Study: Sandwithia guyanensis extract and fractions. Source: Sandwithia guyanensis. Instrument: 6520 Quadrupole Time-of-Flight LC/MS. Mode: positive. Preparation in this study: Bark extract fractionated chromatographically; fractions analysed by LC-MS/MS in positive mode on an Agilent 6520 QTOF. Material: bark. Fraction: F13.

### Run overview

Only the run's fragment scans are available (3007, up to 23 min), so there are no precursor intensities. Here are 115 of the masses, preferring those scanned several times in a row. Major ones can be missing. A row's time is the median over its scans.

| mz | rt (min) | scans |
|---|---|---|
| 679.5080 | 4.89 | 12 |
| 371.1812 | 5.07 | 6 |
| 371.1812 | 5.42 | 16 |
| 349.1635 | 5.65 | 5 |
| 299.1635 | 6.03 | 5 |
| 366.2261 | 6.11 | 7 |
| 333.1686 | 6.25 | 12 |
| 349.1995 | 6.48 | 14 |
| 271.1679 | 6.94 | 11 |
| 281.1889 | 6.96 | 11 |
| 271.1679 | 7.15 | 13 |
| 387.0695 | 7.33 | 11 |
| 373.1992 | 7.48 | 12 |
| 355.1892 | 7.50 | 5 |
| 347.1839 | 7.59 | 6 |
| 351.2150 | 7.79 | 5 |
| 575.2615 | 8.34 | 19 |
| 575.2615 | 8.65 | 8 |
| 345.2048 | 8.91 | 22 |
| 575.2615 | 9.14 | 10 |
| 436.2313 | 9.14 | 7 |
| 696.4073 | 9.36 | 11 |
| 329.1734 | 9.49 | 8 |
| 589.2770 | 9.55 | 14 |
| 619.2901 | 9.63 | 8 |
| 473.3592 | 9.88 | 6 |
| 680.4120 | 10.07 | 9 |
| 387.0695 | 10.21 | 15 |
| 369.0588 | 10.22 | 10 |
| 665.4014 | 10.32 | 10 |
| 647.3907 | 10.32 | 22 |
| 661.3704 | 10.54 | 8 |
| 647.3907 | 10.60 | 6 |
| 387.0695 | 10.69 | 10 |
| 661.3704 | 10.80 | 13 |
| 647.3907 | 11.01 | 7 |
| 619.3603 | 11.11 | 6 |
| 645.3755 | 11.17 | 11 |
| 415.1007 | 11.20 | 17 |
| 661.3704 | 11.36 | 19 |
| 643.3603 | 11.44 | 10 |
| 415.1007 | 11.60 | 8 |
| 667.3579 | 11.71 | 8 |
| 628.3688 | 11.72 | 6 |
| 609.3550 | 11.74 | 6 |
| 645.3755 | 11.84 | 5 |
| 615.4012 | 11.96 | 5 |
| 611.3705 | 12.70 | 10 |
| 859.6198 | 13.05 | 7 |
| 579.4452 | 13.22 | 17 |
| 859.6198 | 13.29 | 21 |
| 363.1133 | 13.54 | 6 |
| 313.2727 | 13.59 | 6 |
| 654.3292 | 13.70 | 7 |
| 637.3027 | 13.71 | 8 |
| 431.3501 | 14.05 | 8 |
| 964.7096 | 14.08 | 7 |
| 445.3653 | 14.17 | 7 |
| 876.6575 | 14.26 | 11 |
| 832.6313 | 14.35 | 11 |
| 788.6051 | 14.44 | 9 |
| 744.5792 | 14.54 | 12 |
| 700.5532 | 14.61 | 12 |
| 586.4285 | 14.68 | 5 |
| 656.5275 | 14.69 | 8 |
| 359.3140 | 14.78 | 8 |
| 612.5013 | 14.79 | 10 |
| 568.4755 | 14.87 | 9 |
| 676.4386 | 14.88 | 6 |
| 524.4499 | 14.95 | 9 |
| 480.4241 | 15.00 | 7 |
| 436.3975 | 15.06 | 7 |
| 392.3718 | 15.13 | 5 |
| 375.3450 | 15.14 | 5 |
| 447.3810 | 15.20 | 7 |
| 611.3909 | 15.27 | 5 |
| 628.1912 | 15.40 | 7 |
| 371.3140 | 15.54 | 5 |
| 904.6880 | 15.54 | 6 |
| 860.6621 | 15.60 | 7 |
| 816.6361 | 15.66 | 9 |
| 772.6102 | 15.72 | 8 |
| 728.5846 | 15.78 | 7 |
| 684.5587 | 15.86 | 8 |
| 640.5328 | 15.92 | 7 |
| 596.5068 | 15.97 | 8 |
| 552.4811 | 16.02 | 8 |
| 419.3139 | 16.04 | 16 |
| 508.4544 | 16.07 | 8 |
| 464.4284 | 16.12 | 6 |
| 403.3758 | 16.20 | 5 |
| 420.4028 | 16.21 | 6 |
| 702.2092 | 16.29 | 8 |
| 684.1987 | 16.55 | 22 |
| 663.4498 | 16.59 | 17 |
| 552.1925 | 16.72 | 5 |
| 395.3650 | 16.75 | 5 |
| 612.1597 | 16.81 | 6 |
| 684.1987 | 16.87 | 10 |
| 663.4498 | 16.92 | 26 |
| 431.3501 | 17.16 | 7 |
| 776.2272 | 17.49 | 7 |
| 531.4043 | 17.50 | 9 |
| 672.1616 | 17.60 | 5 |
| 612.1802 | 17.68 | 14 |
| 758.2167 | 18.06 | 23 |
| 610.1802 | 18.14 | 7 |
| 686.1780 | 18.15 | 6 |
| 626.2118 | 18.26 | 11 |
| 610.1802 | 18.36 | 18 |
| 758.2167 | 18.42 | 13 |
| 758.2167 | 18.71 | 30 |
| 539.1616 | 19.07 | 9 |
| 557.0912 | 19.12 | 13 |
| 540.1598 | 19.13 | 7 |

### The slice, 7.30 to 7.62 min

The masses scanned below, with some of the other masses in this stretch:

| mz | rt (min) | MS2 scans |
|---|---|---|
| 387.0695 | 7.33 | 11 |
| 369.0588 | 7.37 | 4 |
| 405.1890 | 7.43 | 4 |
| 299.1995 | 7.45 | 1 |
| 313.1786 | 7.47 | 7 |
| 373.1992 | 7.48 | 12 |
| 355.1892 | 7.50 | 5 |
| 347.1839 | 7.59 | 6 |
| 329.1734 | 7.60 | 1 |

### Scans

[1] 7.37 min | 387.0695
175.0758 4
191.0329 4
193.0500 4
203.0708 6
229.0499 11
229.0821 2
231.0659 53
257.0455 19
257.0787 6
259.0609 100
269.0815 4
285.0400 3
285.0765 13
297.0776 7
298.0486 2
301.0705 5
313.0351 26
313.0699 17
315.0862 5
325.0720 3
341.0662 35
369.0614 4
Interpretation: C19H14O9, [M+H]+: Stictic acid or an isomer (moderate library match). COc1cc(C)c2c(c1C=O)Oc1c(c(C)c(O)c3c1C(O)OC3=O)OC2=O. Class: Organic oxygen compounds / Organooxygen compounds.
Peak formulas, by exact mass: 175.0758 C11H11O2+; 193.0500 C10H9O4+ (C9H6O5 lost); 203.0708 C12H11O3+ (C7H4O6 lost); 229.0499 C13H9O4+ (C6H6O5 lost); 231.0659 C13H11O4+ (C6H4O5 lost); 257.0455 C14H9O5+ (C5H6O4 lost); 259.0609 C14H11O5+ (C5H4O4 lost); 269.0815 C16H13O4+ (C3H2O5 lost); 285.0400 C15H9O6+ (C4H6O3 lost); 285.0765 C16H13O5+ (C3H2O4 lost); 313.0351 C16H9O7+ (C3H6O2 lost); 313.0699 C17H13O6+ (C2H2O3 lost); 315.0862 C17H15O6+ (C2O3 lost); 325.0720 C18H13O6+ (CH2O3 lost); 341.0662 C18H13O7+ (CH2O2 lost); 369.0614 C19H13O8+ (H2O lost)

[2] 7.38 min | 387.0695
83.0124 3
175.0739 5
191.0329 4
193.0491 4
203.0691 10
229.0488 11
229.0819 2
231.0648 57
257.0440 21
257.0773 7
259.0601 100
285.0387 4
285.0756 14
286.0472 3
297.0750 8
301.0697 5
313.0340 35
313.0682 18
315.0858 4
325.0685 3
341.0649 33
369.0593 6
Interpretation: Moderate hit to Stictic acid, COc1cc(C)c2c(c1C=O)Oc1c(c(C)c(O)c3c1C(O)OC3=O)OC2=O; C19H14O9 as [M+H]+. The formula is firmer than the structure. (Organic oxygen compounds / Organooxygen compounds).
Peak formulas, by exact mass: 193.0491 C10H9O4+ (C9H6O5 lost); 229.0488 C13H9O4+ (C6H6O5 lost); 231.0648 C13H11O4+ (C6H4O5 lost); 257.0440 C14H9O5+ (C5H6O4 lost); 259.0601 C14H11O5+ (C5H4O4 lost); 285.0387 C15H9O6+ (C4H6O3 lost); 285.0756 C16H13O5+ (C3H2O4 lost); 313.0340 C16H9O7+ (C3H6O2 lost); 315.0858 C17H15O6+ (C2O3 lost); 341.0649 C18H13O7+ (CH2O2 lost); 369.0593 C19H13O8+ (H2O lost)

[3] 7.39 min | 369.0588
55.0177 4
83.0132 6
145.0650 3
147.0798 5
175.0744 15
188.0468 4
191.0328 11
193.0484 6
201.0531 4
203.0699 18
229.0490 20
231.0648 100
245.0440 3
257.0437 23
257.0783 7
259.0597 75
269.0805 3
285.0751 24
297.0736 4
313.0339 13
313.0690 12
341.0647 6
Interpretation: Elutes with scan 1, and together they fit one molecule, C19H14O9, as [M+H]+ there and [M+H-H2O]+ here. So this ion is probably C19H13O8+.

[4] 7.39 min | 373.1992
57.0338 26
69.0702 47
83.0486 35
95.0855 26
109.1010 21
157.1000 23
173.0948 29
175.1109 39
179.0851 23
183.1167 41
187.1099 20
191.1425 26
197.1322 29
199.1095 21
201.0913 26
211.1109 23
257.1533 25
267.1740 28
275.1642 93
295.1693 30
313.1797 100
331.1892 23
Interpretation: Ion formula C22H29O5+; adduct and structure open. (p = 0.99).
Peak formulas, by exact mass: 57.0338 C3H5O+; 69.0702 C5H9+; 83.0486 C5H7O+; 95.0855 C7H11+; 109.1010 C8H13+; 175.1109 C12H15O+ (C10H14O4 lost); 179.0851 C14H11+ (C8H18O5 lost); 183.1167 C14H15+ (C8H14O5 lost); 191.1425 C13H19O+ (C9H10O4 lost); 197.1322 C15H17+ (C7H12O5 lost); 201.0913 C13H13O2+ (C9H16O3 lost); 211.1109 C15H15O+ (C7H14O4 lost); 257.1533 C17H21O2+ (C5H8O3 lost); 267.1740 C19H23O+ (C3H6O4 lost); 275.1642 C17H23O3+ (C5H6O2 lost); 295.1693 C20H23O2+ (C2H6O3 lost); 313.1797 C20H25O3+ (C2H4O2 lost); 331.1892 C20H27O4+ (C2H2O lost)

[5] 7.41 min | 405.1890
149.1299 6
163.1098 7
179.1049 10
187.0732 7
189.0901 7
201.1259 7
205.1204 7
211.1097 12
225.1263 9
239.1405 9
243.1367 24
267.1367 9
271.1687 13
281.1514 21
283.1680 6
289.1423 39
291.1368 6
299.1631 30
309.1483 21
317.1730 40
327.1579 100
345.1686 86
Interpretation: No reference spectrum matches. No confident formula. Losses from the precursor: C2H4O2 to 345.1686, C6H10O5 to 243.1367.

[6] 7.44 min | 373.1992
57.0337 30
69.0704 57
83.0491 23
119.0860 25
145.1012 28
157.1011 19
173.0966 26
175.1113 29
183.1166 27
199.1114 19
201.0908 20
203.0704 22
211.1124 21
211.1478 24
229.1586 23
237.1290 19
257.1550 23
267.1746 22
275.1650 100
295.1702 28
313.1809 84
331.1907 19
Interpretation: Ion formula C22H29O5+; adduct and structure open. (p = 0.99).
Peak formulas, by exact mass: 57.0337 C3H5O+; 69.0704 C5H9+; 83.0491 C5H7O+; 119.0860 C9H11+; 145.1012 C11H13+; 157.1011 C12H13+; 173.0966 C12H13O+; 175.1113 C12H15O+ (C10H14O4 lost); 183.1166 C14H15+ (C8H14O5 lost); 199.1114 C14H15O+ (C8H14O4 lost); 201.0908 C13H13O2+ (C9H16O3 lost); 203.0704 C12H11O3+ (C10H18O2 lost); 211.1124 C15H15O+ (C7H14O4 lost); 211.1478 C16H19+ (C6H10O5 lost); 229.1586 C16H21O+ (C6H8O4 lost); 267.1746 C19H23O+ (C3H6O4 lost); 275.1650 C17H23O3+ (C5H6O2 lost); 295.1702 C20H23O2+ (C2H6O3 lost); 313.1809 C20H25O3+ (C2H4O2 lost); 331.1907 C20H27O4+ (C2H2O lost)

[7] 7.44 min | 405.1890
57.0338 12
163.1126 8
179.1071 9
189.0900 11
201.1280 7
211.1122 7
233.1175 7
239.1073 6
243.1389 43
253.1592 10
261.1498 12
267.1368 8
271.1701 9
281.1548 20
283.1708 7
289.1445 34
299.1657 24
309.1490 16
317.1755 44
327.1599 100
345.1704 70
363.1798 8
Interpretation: Likely formula C22H28O7 ([M+H]+, ion C22H29O7+). (p = 0.94).
Peak formulas, by exact mass: 57.0338 C3H5O+; 163.1126 C11H15O+; 179.1071 C11H15O2+; 201.1280 C14H17O+; 211.1122 C15H15O+ (C7H14O6 lost); 233.1175 C14H17O3+ (C8H12O4 lost); 239.1073 C16H15O2+ (C6H14O5 lost); 243.1389 C16H19O2+ (C6H10O5 lost); 253.1592 C18H21O+ (C4H8O6 lost); 261.1498 C16H21O3+ (C6H8O4 lost); 271.1701 C18H23O2+ (C4H6O5 lost); 281.1548 C19H21O2+ (C3H8O5 lost); 289.1445 C17H21O4+ (C5H8O3 lost); 299.1657 C19H23O3+ (C3H6O4 lost); 309.1490 C20H21O3+; 317.1755 C19H25O4+ (C3H4O3 lost); 327.1599 C20H23O4+ (C2H6O3 lost); 345.1704 C20H25O5+ (C2H4O2 lost); 363.1798 C20H27O6+ (C2H2O lost)

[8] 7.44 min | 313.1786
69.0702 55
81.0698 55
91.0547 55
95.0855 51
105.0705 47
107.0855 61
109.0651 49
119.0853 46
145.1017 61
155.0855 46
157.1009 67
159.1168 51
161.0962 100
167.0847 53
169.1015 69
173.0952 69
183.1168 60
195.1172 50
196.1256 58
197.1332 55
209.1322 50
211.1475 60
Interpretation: Ion formula C20H25O3+; adduct and structure open. (p = 0.98).
Peak formulas, by exact mass: 69.0702 C5H9+; 81.0698 C6H9+; 91.0547 C7H7+; 95.0855 C7H11+; 105.0705 C8H9+; 107.0855 C8H11+; 109.0651 C7H9O+; 119.0853 C9H11+ (C11H14O3 lost); 145.1017 C11H13+ (C9H12O3 lost); 155.0855 C12H11+ (C8H14O3 lost); 157.1009 C12H13+ (C8H12O3 lost); 159.1168 C12H15+ (C8H10O3 lost); 161.0962 C11H13O+ (C9H12O2 lost); 167.0847 C13H11+ (C7H14O3 lost); 169.1015 C13H13+ (C7H12O3 lost); 183.1168 C14H15+ (C6H10O3 lost); 195.1172 C15H15+ (C5H10O3 lost); 196.1256 C15H16+•; 197.1332 C15H17+ (C5H8O3 lost); 209.1322 C16H17+ (C4H8O3 lost); 211.1475 C16H19+ (C4H6O3 lost)

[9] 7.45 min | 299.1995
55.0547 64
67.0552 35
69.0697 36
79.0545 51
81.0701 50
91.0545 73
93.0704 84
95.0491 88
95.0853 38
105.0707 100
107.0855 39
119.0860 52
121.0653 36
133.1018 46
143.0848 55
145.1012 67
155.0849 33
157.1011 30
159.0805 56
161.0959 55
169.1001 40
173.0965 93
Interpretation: Ion formula C20H27O2+; adduct and structure open. (p = 1.00).
Peak formulas, by exact mass: 55.0547 C4H7+; 67.0552 C5H7+; 69.0697 C5H9+; 79.0545 C6H7+; 81.0701 C6H9+; 91.0545 C7H7+; 93.0704 C7H9+; 95.0491 C6H7O+; 95.0853 C7H11+; 105.0707 C8H9+ (C12H18O2 lost); 107.0855 C8H11+ (C12H16O2 lost); 119.0860 C9H11+ (C11H16O2 lost); 121.0653 C8H9O+ (C12H18O lost); 133.1018 C10H13+ (C10H14O2 lost); 143.0848 C11H11+ (C9H16O2 lost); 145.1012 C11H13+ (C9H14O2 lost); 155.0849 C12H11+ (C8H16O2 lost); 157.1011 C12H13+ (C8H14O2 lost); 159.0805 C11H11O+ (C9H16O lost); 161.0959 C11H13O+ (C9H14O lost); 173.0965 C12H13O+ (C8H14O lost)

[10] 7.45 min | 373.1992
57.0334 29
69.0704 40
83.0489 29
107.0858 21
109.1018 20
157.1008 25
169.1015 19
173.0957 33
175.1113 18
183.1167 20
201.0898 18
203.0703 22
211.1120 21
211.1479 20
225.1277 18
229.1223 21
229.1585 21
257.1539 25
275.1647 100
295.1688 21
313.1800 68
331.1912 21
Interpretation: Ion formula C22H29O5+; adduct and structure open. (p = 0.99).
Peak formulas, by exact mass: 57.0334 C3H5O+; 69.0704 C5H9+; 83.0489 C5H7O+; 107.0858 C8H11+; 109.1018 C8H13+; 157.1008 C12H13+; 169.1015 C13H13+; 173.0957 C12H13O+; 175.1113 C12H15O+ (C10H14O4 lost); 183.1167 C14H15+ (C8H14O5 lost); 203.0703 C12H11O3+ (C10H18O2 lost); 211.1120 C15H15O+ (C7H14O4 lost); 211.1479 C16H19+ (C6H10O5 lost); 225.1277 C16H17O+ (C6H12O4 lost); 229.1223 C15H17O2+ (C7H12O3 lost); 229.1585 C16H21O+ (C6H8O4 lost); 257.1539 C17H21O2+ (C5H8O3 lost); 275.1647 C17H23O3+ (C5H6O2 lost); 295.1688 C20H23O2+ (C2H6O3 lost); 313.1800 C20H25O3+ (C2H4O2 lost); 331.1912 C20H27O4+ (C2H2O lost)

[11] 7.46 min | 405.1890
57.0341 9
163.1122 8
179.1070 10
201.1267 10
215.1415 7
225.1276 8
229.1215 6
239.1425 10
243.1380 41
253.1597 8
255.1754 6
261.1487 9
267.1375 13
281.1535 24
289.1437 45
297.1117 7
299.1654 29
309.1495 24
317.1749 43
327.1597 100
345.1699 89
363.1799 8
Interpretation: Likely formula C22H28O7 ([M+H]+, ion C22H29O7+). (p = 0.93).
Peak formulas, by exact mass: 57.0341 C3H5O+; 163.1122 C11H15O+; 179.1070 C11H15O2+; 201.1267 C14H17O+; 225.1276 C16H17O+ (C6H12O6 lost); 229.1215 C15H17O2+ (C7H12O5 lost); 239.1425 C17H19O+ (C5H10O6 lost); 243.1380 C16H19O2+ (C6H10O5 lost); 253.1597 C18H21O+ (C4H8O6 lost); 255.1754 C18H23O+ (C4H6O6 lost); 261.1487 C16H21O3+ (C6H8O4 lost); 267.1375 C18H19O2+ (C4H10O5 lost); 281.1535 C19H21O2+ (C3H8O5 lost); 289.1437 C17H21O4+ (C5H8O3 lost); 299.1654 C19H23O3+ (C3H6O4 lost); 309.1495 C20H21O3+; 317.1749 C19H25O4+ (C3H4O3 lost); 327.1597 C20H23O4+ (C2H6O3 lost); 345.1699 C20H25O5+ (C2H4O2 lost); 363.1799 C20H27O6+ (C2H2O lost)

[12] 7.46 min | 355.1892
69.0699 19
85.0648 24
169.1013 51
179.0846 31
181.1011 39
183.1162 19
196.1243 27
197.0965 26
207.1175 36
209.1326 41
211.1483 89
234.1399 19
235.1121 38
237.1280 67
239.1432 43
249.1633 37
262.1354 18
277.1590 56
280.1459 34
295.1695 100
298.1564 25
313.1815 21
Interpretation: Ion formula C22H27O4+; adduct and structure open. (p = 0.99).
Peak formulas, by exact mass: 69.0699 C5H9+; 85.0648 C5H9O+; 169.1013 C13H13+ (C9H14O4 lost); 179.0846 C14H11+ (C8H16O4 lost); 181.1011 C14H13+ (C8H14O4 lost); 183.1162 C14H15+ (C8H12O4 lost); 196.1243 C15H16+•; 197.0965 C14H13O+ (C8H14O3 lost); 207.1175 C16H15+ (C6H12O4 lost); 209.1326 C16H17+ (C6H10O4 lost); 211.1483 C16H19+ (C6H8O4 lost); 234.1399 C18H18+•; 235.1121 C17H15O+ (C5H12O3 lost); 237.1280 C17H17O+ (C5H10O3 lost); 239.1432 C17H19O+ (C5H8O3 lost); 249.1633 C19H21+ (C3H6O4 lost); 262.1354 C19H18O+•; 277.1590 C20H21O+ (C2H6O3 lost); 280.1459 C19H20O2+•; 295.1695 C20H23O2+ (C2H4O2 lost); 298.1564 C19H22O3+•

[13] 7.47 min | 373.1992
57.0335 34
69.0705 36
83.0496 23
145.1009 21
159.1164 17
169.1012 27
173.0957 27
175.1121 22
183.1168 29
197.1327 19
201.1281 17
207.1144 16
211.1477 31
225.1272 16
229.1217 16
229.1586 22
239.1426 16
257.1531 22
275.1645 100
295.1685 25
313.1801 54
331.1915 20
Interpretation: Ion formula C22H29O5+; adduct and structure open. (p = 0.99).
Peak formulas, by exact mass: 57.0335 C3H5O+; 69.0705 C5H9+; 83.0496 C5H7O+; 145.1009 C11H13+; 159.1164 C12H15+; 169.1012 C13H13+; 173.0957 C12H13O+; 175.1121 C12H15O+ (C10H14O4 lost); 183.1168 C14H15+ (C8H14O5 lost); 197.1327 C15H17+ (C7H12O5 lost); 201.1281 C14H17O+ (C8H12O4 lost); 211.1477 C16H19+ (C6H10O5 lost); 225.1272 C16H17O+ (C6H12O4 lost); 229.1217 C15H17O2+ (C7H12O3 lost); 229.1586 C16H21O+ (C6H8O4 lost); 239.1426 C17H19O+ (C5H10O4 lost); 257.1531 C17H21O2+ (C5H8O3 lost); 275.1645 C17H23O3+ (C5H6O2 lost); 295.1685 C20H23O2+ (C2H6O3 lost); 313.1801 C20H25O3+ (C2H4O2 lost); 331.1915 C20H27O4+ (C2H2O lost)

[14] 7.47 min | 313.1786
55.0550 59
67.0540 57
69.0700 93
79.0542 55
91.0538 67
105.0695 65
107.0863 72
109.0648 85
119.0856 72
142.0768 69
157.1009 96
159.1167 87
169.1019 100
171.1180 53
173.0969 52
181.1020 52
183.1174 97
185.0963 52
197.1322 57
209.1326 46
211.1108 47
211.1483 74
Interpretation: Ion formula C20H25O3+; adduct and structure open. (p = 0.99).
Peak formulas, by exact mass: 55.0550 C4H7+; 67.0540 C5H7+; 69.0700 C5H9+; 79.0542 C6H7+; 91.0538 C7H7+; 105.0695 C8H9+; 107.0863 C8H11+; 109.0648 C7H9O+; 119.0856 C9H11+ (C11H14O3 lost); 142.0768 C11H10+•; 157.1009 C12H13+ (C8H12O3 lost); 159.1167 C12H15+ (C8H10O3 lost); 169.1019 C13H13+ (C7H12O3 lost); 173.0969 C12H13O+ (C8H12O2 lost); 181.1020 C14H13+ (C6H12O3 lost); 183.1174 C14H15+ (C6H10O3 lost); 185.0963 C13H13O+ (C7H12O2 lost); 197.1322 C15H17+ (C5H8O3 lost); 209.1326 C16H17+ (C4H8O3 lost); 211.1483 C16H19+ (C4H6O3 lost)

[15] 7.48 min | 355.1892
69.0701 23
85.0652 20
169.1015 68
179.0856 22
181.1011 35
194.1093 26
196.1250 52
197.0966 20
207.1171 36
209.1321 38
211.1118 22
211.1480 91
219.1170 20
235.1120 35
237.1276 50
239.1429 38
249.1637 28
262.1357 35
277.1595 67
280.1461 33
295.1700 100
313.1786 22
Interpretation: Ion formula C22H27O4+; adduct and structure open. (p = 0.99).
Peak formulas, by exact mass: 69.0701 C5H9+; 85.0652 C5H9O+; 169.1015 C13H13+ (C9H14O4 lost); 179.0856 C14H11+ (C8H16O4 lost); 181.1011 C14H13+ (C8H14O4 lost); 194.1093 C15H14+•; 196.1250 C15H16+•; 197.0966 C14H13O+ (C8H14O3 lost); 207.1171 C16H15+ (C6H12O4 lost); 209.1321 C16H17+ (C6H10O4 lost); 211.1118 C15H15O+ (C7H12O3 lost); 211.1480 C16H19+ (C6H8O4 lost); 219.1170 C17H15+ (C5H12O4 lost); 235.1120 C17H15O+ (C5H12O3 lost); 237.1276 C17H17O+ (C5H10O3 lost); 239.1429 C17H19O+ (C5H8O3 lost); 249.1637 C19H21+ (C3H6O4 lost); 262.1357 C19H18O+•; 277.1595 C20H21O+ (C2H6O3 lost); 280.1461 C19H20O2+•; 295.1700 C20H23O2+ (C2H4O2 lost); 313.1786 C20H25O3+ (C2H2O lost)

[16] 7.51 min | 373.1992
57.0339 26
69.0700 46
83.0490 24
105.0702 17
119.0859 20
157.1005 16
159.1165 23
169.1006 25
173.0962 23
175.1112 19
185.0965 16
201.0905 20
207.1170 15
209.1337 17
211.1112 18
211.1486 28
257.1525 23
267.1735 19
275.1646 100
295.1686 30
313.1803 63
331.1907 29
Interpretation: Ion formula C22H29O5+; adduct and structure open. (p = 0.99).
Peak formulas, by exact mass: 57.0339 C3H5O+; 69.0700 C5H9+; 83.0490 C5H7O+; 105.0702 C8H9+; 119.0859 C9H11+; 157.1005 C12H13+; 159.1165 C12H15+; 169.1006 C13H13+; 173.0962 C12H13O+; 175.1112 C12H15O+ (C10H14O4 lost); 185.0965 C13H13O+ (C9H16O4 lost); 201.0905 C13H13O2+ (C9H16O3 lost); 207.1170 C16H15+ (C6H14O5 lost); 211.1112 C15H15O+ (C7H14O4 lost); 211.1486 C16H19+ (C6H10O5 lost); 257.1525 C17H21O2+ (C5H8O3 lost); 267.1735 C19H23O+ (C3H6O4 lost); 275.1646 C17H23O3+ (C5H6O2 lost); 295.1686 C20H23O2+ (C2H6O3 lost); 313.1803 C20H25O3+ (C2H4O2 lost); 331.1907 C20H27O4+ (C2H2O lost)

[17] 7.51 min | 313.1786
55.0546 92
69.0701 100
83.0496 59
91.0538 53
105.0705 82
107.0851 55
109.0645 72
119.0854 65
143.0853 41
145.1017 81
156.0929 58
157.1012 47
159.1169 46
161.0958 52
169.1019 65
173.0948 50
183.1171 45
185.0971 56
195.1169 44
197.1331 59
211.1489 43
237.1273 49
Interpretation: Ion formula C20H25O3+; adduct and structure open. (p = 0.95).
Peak formulas, by exact mass: 55.0546 C4H7+; 69.0701 C5H9+; 83.0496 C5H7O+; 91.0538 C7H7+; 105.0705 C8H9+; 107.0851 C8H11+; 109.0645 C7H9O+; 119.0854 C9H11+ (C11H14O3 lost); 143.0853 C11H11+ (C9H14O3 lost); 145.1017 C11H13+ (C9H12O3 lost); 156.0929 C12H12+•; 157.1012 C12H13+ (C8H12O3 lost); 159.1169 C12H15+ (C8H10O3 lost); 161.0958 C11H13O+ (C9H12O2 lost); 169.1019 C13H13+ (C7H12O3 lost); 183.1171 C14H15+ (C6H10O3 lost); 185.0971 C13H13O+ (C7H12O2 lost); 195.1169 C15H15+ (C5H10O3 lost); 197.1331 C15H17+ (C5H8O3 lost); 211.1489 C16H19+ (C4H6O3 lost); 237.1273 C17H17O+ (C3H8O2 lost)

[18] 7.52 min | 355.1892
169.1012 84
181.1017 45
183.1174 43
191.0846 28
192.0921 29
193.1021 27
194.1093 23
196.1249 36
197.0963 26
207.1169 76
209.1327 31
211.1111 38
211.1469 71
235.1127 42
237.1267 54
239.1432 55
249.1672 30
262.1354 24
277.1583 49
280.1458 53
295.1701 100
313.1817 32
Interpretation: Ion formula C22H27O4+; adduct and structure open. (p = 0.99).
Peak formulas, by exact mass: 169.1012 C13H13+ (C9H14O4 lost); 181.1017 C14H13+ (C8H14O4 lost); 183.1174 C14H15+ (C8H12O4 lost); 191.0846 C15H11+ (C7H16O4 lost); 193.1021 C15H13+ (C7H14O4 lost); 194.1093 C15H14+•; 196.1249 C15H16+•; 197.0963 C14H13O+ (C8H14O3 lost); 207.1169 C16H15+ (C6H12O4 lost); 209.1327 C16H17+ (C6H10O4 lost); 211.1111 C15H15O+ (C7H12O3 lost); 235.1127 C17H15O+ (C5H12O3 lost); 237.1267 C17H17O+ (C5H10O3 lost); 239.1432 C17H19O+ (C5H8O3 lost); 262.1354 C19H18O+•; 277.1583 C20H21O+ (C2H6O3 lost); 280.1458 C19H20O2+•; 295.1701 C20H23O2+ (C2H4O2 lost)

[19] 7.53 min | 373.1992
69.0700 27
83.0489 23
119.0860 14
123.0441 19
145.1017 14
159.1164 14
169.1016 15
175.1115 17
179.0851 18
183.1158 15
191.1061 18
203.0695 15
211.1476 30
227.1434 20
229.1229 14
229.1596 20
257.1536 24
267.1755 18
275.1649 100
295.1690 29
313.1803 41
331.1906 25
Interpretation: Ion formula C22H29O5+; adduct and structure open. (p = 0.99).
Peak formulas, by exact mass: 69.0700 C5H9+; 83.0489 C5H7O+; 119.0860 C9H11+; 123.0441 C7H7O2+; 145.1017 C11H13+; 159.1164 C12H15+; 169.1016 C13H13+; 175.1115 C12H15O+ (C10H14O4 lost); 179.0851 C14H11+ (C8H18O5 lost); 191.1061 C12H15O2+ (C10H14O3 lost); 203.0695 C12H11O3+ (C10H18O2 lost); 211.1476 C16H19+ (C6H10O5 lost); 227.1434 C16H19O+ (C6H10O4 lost); 229.1229 C15H17O2+ (C7H12O3 lost); 229.1596 C16H21O+ (C6H8O4 lost); 257.1536 C17H21O2+ (C5H8O3 lost); 267.1755 C19H23O+ (C3H6O4 lost); 275.1649 C17H23O3+ (C5H6O2 lost); 295.1690 C20H23O2+ (C2H6O3 lost); 313.1803 C20H25O3+ (C2H4O2 lost); 331.1906 C20H27O4+ (C2H2O lost)

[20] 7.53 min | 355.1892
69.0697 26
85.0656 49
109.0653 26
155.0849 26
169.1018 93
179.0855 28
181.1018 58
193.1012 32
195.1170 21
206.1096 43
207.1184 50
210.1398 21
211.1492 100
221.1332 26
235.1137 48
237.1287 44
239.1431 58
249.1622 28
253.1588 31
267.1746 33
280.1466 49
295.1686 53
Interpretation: Ion formula C22H27O4+; adduct and structure open. (p = 0.99).
Peak formulas, by exact mass: 69.0697 C5H9+; 85.0656 C5H9O+; 109.0653 C7H9O+; 155.0849 C12H11+; 169.1018 C13H13+ (C9H14O4 lost); 179.0855 C14H11+ (C8H16O4 lost); 181.1018 C14H13+ (C8H14O4 lost); 193.1012 C15H13+ (C7H14O4 lost); 195.1170 C15H15+ (C7H12O4 lost); 206.1096 C16H14+•; 210.1398 C16H18+•; 211.1492 C16H19+ (C6H8O4 lost); 221.1332 C17H17+ (C5H10O4 lost); 239.1431 C17H19O+ (C5H8O3 lost); 253.1588 C18H21O+ (C4H6O3 lost); 267.1746 C19H23O+ (C3H4O3 lost); 280.1466 C19H20O2+•; 295.1686 C20H23O2+ (C2H4O2 lost)

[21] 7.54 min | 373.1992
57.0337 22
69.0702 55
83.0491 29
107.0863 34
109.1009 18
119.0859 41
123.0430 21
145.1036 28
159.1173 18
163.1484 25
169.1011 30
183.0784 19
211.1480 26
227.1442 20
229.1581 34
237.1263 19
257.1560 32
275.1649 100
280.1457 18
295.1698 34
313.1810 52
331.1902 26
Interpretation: Ion formula C22H29O5+; adduct and structure open. (p = 0.99).
Peak formulas, by exact mass: 57.0337 C3H5O+; 69.0702 C5H9+; 83.0491 C5H7O+; 107.0863 C8H11+; 109.1009 C8H13+; 119.0859 C9H11+; 159.1173 C12H15+; 163.1484 C12H19+; 169.1011 C13H13+; 211.1480 C16H19+ (C6H10O5 lost); 227.1442 C16H19O+ (C6H10O4 lost); 229.1581 C16H21O+ (C6H8O4 lost); 275.1649 C17H23O3+ (C5H6O2 lost); 280.1457 C19H20O2+•; 295.1698 C20H23O2+ (C2H6O3 lost); 313.1810 C20H25O3+ (C2H4O2 lost); 331.1902 C20H27O4+ (C2H2O lost)

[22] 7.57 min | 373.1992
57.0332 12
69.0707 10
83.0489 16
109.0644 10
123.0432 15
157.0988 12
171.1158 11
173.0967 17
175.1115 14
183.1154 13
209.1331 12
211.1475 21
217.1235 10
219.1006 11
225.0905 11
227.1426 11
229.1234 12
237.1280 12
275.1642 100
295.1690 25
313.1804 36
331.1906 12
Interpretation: Ion formula C22H29O5+; adduct and structure open. (p = 0.95).
Peak formulas, by exact mass: 57.0332 C3H5O+; 69.0707 C5H9+; 83.0489 C5H7O+; 109.0644 C7H9O+; 123.0432 C7H7O2+; 173.0967 C12H13O+; 175.1115 C12H15O+ (C10H14O4 lost); 209.1331 C16H17+ (C6H12O5 lost); 211.1475 C16H19+ (C6H10O5 lost); 225.0905 C15H13O2+ (C7H16O3 lost); 227.1426 C16H19O+ (C6H10O4 lost); 229.1234 C15H17O2+ (C7H12O3 lost); 237.1280 C17H17O+ (C5H12O4 lost); 275.1642 C17H23O3+ (C5H6O2 lost); 295.1690 C20H23O2+ (C2H6O3 lost); 313.1804 C20H25O3+ (C2H4O2 lost); 331.1906 C20H27O4+ (C2H2O lost)

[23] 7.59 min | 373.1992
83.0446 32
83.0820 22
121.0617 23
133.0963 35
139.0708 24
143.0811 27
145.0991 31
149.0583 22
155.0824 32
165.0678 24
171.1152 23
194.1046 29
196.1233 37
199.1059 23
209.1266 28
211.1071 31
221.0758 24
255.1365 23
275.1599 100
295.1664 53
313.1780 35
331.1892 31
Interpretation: Ion formula C22H29O5+; adduct and structure open. A better scan would help confirm this. Much of the strong signal is not assigned to this ion.

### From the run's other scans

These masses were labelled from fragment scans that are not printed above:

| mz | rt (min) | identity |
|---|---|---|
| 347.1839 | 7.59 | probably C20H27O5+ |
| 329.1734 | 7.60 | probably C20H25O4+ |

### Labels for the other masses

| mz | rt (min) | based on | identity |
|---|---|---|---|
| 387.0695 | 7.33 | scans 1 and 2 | tentatively Stictic acid or an isomer, C19H14O9 [M+H]+ |
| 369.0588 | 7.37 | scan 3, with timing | probably [M+H-H2O]+ of the molecule that gives 387.0695 (tentatively Stictic acid or an isomer) |
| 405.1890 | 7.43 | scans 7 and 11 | probably C22H28O7 [M+H]+ |
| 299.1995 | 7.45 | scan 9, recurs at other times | C20H27O2+ (perhaps background, or a peak's tail) |
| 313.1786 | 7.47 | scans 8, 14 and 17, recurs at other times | C20H25O3+ (perhaps background, or a peak's tail) |
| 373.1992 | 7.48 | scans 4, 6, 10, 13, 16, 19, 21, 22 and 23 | C22H29O5+ |
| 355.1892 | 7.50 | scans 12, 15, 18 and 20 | C22H27O4+ |

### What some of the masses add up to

- At 7.33 min, 2 masses probably come from one molecule, tentatively Stictic acid or an isomer (C19H14O9): 387.0695 [M+H]+ and 369.0588 [M+H-H2O]+.